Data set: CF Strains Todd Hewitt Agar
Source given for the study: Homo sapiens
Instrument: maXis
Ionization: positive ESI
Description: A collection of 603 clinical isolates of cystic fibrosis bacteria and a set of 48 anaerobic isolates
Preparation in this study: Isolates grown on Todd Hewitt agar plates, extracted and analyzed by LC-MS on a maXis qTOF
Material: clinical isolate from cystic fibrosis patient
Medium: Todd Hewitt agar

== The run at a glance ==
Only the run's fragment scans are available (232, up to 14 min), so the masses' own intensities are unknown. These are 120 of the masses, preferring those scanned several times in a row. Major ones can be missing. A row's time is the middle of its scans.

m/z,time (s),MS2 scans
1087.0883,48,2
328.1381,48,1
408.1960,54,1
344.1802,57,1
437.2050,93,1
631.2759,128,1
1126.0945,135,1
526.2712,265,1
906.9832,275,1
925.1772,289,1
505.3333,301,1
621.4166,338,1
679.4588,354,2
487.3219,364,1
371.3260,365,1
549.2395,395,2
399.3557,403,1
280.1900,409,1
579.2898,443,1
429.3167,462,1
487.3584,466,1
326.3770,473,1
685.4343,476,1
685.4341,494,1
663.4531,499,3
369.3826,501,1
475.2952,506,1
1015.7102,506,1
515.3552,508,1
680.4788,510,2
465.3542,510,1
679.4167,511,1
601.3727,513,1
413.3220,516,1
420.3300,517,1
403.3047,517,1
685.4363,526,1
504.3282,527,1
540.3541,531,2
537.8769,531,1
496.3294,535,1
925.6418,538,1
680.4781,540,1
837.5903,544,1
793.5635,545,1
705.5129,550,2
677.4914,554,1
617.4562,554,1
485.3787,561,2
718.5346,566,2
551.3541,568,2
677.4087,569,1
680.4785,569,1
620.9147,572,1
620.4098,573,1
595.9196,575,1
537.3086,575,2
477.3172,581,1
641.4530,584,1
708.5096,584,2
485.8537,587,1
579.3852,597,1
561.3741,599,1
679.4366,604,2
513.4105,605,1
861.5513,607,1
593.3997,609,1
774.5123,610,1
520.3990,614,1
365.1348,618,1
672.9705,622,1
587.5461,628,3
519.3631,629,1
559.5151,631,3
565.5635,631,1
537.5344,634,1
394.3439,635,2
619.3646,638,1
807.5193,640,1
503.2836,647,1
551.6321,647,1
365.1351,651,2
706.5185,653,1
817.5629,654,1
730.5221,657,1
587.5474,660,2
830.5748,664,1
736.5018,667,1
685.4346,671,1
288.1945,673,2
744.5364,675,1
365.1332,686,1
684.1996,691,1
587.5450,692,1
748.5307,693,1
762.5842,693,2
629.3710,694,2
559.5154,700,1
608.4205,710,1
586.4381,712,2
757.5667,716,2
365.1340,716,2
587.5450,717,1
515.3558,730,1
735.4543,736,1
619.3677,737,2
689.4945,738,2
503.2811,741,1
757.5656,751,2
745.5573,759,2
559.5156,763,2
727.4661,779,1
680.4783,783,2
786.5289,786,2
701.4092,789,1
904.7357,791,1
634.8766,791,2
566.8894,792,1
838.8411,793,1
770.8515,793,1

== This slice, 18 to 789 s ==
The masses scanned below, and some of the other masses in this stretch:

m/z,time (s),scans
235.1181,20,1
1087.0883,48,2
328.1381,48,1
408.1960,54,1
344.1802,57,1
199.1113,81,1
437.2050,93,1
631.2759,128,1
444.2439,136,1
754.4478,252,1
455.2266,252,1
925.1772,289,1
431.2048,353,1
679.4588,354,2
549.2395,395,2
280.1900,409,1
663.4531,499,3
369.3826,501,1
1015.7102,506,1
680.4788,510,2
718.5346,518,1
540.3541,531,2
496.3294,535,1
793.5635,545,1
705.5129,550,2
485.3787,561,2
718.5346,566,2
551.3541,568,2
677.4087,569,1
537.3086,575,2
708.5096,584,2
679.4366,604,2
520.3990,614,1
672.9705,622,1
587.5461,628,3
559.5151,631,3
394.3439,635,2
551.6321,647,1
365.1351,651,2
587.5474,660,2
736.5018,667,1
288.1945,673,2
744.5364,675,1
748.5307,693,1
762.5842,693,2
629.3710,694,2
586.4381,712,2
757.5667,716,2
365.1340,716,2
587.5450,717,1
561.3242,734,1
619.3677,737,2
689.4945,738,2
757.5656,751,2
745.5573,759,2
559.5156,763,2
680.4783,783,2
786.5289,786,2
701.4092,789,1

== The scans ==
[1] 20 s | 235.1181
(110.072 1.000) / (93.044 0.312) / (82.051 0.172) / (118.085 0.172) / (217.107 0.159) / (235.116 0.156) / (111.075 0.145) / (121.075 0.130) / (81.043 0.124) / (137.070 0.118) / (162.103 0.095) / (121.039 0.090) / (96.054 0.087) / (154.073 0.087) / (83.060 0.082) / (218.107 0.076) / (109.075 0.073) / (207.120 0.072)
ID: Mass differences fit H2O to 217.107. [M+H]+ of C11H14N4O2, probably Cyclo(his-pro), O=C1C(Cc2cnc[nH]2)N=C(O)C2CCCN12. Likely class: Carboxylic acids and derivatives.
Candidates for C11H14N4O2 [M+H]+, with the chance of each:
  Cyclo(his-pro), O=C1C(Cc2cnc[nH]2)N=C(O)C2CCCN12 (78%)
  none of these (22%)

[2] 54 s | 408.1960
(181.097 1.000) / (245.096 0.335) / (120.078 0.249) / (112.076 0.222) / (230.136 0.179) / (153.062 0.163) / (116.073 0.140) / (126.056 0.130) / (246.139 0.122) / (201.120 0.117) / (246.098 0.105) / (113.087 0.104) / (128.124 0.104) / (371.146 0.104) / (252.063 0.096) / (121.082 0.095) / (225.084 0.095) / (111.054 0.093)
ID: Fragments with one fitting formula: 126.056 C6H8NO2+. Formula: undetermined. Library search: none.

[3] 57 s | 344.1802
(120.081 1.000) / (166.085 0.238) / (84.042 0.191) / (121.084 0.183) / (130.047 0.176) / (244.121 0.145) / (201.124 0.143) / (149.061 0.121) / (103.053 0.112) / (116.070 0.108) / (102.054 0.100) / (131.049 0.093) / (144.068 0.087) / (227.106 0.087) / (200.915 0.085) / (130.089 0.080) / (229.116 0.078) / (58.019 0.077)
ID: Ion formula probably C15H26N3O6+. This spectrum alone may not be enough to confirm it.
Candidates for C15H25N3O6 [M+H]+, with the chance of each:
  Asp-Ile-Pro, CCC(C)C(NC(=O)C(N)CC(=O)O)C(=O)N1CCCC1C(=O)O (21%)
  none of these (79%)

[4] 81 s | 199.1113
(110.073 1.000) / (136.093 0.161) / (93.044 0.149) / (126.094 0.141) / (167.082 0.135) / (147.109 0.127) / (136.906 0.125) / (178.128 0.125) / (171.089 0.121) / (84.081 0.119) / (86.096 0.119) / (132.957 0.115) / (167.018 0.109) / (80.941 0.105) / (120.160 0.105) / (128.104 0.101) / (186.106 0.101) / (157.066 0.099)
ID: Formula: undetermined. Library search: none.

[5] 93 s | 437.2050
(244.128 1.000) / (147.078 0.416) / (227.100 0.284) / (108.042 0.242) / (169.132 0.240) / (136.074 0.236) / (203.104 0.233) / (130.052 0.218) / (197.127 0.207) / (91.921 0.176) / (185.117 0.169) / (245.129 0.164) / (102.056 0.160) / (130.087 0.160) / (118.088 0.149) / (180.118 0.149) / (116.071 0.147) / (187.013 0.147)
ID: Fragments with one fitting formula: 130.087 C6H12NO2+, 116.071 C5H10NO2+. Formula: undetermined. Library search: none.

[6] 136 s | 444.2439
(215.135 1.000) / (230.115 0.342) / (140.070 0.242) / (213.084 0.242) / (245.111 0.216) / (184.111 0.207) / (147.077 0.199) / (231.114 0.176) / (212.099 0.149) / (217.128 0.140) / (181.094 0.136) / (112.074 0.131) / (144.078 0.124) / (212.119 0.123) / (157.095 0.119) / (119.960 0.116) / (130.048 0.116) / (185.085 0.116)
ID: Formula: undetermined. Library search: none.

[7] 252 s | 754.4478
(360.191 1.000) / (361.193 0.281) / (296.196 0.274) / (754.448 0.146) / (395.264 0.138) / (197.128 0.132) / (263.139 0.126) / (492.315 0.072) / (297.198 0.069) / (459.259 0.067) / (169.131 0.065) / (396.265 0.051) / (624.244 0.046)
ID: Ion C39H60N7O8+, likely [M+H]+ of C39H59N7O8; structure open. Likely class: Polypeptides.
Candidates for C39H59N7O8 [M+H]+, with the chance of each:
  CC(C)C(N)C(=O)N1CCCC1C(=O)NC(C(=O)NC(C(=O)N1CCCC1C(=O)N1CCCC1C(=O)NC(Cc1ccccc1)C(=O)O)C(C)C)C(C)C (in silico) (19%)
  CC(C)C(NC(=O)C1CCCN1)C(=O)NC(C(=O)NC(C(=O)N1CCCC1C(=O)N1CCCC1C(=O)NC(Cc1ccccc1)C(=O)O)C(C)C)C(C)C (in silico) (3%)
  none of these (78%)

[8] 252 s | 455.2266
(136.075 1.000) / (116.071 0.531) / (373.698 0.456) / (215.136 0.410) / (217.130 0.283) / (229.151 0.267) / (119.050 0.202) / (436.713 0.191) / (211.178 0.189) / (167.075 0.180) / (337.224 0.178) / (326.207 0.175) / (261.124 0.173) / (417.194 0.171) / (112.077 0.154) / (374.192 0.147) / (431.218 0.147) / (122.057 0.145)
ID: Fragments with one fitting formula: 116.071 C5H10NO2+. Formula: undetermined. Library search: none.

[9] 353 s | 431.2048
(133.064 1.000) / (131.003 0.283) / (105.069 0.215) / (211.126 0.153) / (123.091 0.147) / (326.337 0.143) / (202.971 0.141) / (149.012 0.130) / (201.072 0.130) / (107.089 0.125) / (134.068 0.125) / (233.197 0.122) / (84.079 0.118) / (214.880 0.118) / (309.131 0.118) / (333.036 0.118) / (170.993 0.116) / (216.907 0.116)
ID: Fragments with one fitting formula: 123.091 C7H11N2+, 105.069 C8H9+, 84.079 C5H10N+. Formula: undetermined. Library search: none.

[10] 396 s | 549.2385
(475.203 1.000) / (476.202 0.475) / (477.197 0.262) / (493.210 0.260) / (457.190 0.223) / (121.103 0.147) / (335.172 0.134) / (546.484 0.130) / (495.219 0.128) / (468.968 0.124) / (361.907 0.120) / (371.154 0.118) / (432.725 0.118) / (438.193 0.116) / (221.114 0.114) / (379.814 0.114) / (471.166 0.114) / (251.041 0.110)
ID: C32H32F3N2O3+ fits the precursor's mass; [M+H]+ of C32H31F3N2O3. Structure not assigned.

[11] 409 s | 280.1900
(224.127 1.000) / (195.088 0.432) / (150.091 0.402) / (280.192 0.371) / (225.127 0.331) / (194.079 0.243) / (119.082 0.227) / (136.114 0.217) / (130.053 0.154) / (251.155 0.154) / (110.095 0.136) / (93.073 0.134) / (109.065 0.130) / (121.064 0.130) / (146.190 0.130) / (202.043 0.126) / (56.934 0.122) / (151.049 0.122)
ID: Mass differences fit C4H8 to 224.127. Ion formula probably C16H26NO3+.

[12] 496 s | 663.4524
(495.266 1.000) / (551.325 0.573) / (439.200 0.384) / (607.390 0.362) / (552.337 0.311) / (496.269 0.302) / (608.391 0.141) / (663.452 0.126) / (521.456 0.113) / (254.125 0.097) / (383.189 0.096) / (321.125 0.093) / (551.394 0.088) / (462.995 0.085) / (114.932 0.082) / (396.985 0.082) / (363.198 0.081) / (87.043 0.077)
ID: Tentative: Tris(2,4-di-tert-butylphenyl)phosphate (C42H63O4P, [M+H]+), CC(C)(C)c1ccc(OP(=O)(Oc2ccc(C(C)(C)C)cc2C(C)(C)C)Oc2ccc(C(C)(C)C)cc2C(C)(C)C)c(C(C)(C)C)c1, or a close isomer. Class: Organic phosphoric acids and derivatives.

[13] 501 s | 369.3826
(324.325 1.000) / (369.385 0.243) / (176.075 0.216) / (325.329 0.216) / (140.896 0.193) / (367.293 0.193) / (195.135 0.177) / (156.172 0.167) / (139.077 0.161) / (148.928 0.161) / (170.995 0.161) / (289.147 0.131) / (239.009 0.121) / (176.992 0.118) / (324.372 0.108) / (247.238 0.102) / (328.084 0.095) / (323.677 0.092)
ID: Mass differences fit C2H7N to 324.325. Ion formula probably C23H49N2O+.

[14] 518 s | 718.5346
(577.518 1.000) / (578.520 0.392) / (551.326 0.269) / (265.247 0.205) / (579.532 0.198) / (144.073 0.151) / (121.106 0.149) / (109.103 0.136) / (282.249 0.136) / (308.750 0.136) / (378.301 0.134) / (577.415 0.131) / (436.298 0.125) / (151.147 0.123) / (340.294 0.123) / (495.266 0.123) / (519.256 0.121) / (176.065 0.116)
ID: [M+H]+ of PE 34:1, C39H76NO8P (rule-based lipid annotation).

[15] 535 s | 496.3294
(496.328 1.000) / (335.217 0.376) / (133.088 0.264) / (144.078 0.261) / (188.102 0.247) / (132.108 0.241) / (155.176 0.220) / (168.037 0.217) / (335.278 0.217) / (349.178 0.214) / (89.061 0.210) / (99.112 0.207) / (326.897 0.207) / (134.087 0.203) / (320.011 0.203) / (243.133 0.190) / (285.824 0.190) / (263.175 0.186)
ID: Ion formula probably C27H46NO7+. This spectrum alone may not be enough to confirm it. Some main peaks are unassigned, so the spectrum may be mixed.

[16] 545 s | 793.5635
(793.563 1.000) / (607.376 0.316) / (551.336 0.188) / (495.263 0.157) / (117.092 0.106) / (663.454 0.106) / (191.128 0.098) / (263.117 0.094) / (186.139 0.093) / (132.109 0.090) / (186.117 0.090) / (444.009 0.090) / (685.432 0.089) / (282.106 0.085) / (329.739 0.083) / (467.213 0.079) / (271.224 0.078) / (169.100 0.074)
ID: Formula: undetermined. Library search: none.

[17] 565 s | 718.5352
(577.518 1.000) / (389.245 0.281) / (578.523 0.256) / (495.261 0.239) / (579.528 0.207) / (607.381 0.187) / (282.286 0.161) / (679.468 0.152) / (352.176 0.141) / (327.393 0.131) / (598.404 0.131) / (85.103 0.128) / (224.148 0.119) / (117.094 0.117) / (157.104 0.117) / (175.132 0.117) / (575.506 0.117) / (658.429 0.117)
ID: Assigned product ions: 577.518 C37H69O4+, 575.506 C37H67O4+, 224.148 C9H22NO5+, 175.132 C9H19O3+. [M+H]+ of PE 34:1, C39H76NO8P (rule-based lipid annotation).

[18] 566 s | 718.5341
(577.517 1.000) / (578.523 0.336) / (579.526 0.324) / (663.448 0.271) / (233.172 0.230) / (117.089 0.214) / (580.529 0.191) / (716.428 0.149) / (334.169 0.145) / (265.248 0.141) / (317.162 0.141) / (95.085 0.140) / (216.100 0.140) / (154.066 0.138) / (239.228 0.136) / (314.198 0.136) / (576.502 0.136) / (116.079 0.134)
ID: Fragments: 580.529 C36H70NO4+, 577.517 C37H69O4+, 117.089 C6H13O2+, 95.085 C7H11+. Fragments are those of a phosphatidylethanolamine. Mass fits PE 34:1, C39H76NO8P, as [M+H]+.

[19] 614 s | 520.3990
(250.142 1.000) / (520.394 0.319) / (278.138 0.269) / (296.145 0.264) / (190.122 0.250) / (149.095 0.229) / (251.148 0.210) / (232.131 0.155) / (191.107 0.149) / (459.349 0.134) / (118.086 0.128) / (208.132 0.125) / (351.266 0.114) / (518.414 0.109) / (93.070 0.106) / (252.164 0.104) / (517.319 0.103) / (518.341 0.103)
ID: Fragments with one fitting formula: 118.086 C5H12NO2+, 93.070 C7H9+. Formula: undetermined. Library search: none.

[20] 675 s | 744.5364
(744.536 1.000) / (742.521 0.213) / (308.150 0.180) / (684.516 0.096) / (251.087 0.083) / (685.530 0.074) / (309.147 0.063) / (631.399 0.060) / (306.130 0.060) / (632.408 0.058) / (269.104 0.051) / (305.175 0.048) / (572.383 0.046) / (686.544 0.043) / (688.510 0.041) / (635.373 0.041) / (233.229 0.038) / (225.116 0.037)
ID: Mass differences fit C2H4O2 to 684.516. Formula: undetermined. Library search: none.

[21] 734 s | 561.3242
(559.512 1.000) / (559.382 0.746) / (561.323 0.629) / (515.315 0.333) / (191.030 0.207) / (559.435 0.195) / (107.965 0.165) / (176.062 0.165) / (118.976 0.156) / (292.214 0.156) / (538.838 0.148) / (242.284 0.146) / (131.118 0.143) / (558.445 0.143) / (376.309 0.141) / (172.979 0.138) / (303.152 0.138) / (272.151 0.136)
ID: Mass differences fit CH2O2 to 515.315. Fragments with one fitting formula: 131.118 C6H15N2O+. Formula: undetermined. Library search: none.

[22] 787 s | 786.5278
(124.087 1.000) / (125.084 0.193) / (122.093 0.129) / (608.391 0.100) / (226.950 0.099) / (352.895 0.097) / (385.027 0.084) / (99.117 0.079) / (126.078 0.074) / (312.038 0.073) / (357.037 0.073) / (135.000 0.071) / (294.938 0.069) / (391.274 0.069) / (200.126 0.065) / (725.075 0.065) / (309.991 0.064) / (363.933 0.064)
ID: Fragments with one fitting formula: 99.117 C7H15+. Formula: undetermined. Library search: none.

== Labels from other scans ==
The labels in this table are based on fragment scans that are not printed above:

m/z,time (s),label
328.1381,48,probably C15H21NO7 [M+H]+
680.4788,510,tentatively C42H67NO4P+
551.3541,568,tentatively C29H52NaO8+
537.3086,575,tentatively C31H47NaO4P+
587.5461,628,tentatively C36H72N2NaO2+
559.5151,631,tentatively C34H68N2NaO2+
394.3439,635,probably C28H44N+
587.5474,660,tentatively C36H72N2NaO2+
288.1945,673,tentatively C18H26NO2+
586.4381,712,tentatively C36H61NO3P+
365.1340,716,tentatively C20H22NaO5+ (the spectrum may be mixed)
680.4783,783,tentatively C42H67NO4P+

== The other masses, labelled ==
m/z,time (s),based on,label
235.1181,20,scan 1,"likely Cyclo(his-pro), C11H14N4O2 [M+H]+"
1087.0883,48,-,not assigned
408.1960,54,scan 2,not assigned
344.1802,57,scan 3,tentatively C15H26N3O6+
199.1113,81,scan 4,not assigned
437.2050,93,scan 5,not assigned
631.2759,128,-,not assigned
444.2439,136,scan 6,not assigned
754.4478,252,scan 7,probably C39H59N7O8 [M+H]+
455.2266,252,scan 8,not assigned
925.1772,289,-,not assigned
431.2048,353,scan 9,not assigned
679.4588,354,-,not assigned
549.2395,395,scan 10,probably C32H31F3N2O3 [M+H]+
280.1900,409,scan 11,tentatively C16H26NO3+
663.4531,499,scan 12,"tentatively Tris(2,4-di-tert-butylphenyl)phosphate or an isomer, C42H63O4P [M+H]+, usually a lab contaminant"
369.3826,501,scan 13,tentatively C23H49N2O+
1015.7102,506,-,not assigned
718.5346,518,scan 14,"PE 34:1, C39H76NO8P [M+H]+"
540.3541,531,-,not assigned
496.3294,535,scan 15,tentatively C27H46NO7+ (the spectrum may be mixed)
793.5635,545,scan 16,not assigned
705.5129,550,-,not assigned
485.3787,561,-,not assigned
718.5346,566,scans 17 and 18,"PE 34:1, C39H76NO8P [M+H]+"
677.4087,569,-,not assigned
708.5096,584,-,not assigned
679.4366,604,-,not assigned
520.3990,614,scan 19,not assigned
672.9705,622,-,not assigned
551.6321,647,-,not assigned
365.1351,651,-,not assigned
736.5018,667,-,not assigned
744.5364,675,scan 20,not assigned
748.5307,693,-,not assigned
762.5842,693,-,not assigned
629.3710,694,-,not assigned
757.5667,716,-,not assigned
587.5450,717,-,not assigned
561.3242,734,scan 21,not assigned
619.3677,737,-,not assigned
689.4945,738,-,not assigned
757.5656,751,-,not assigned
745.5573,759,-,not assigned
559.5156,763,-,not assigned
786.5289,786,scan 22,not assigned
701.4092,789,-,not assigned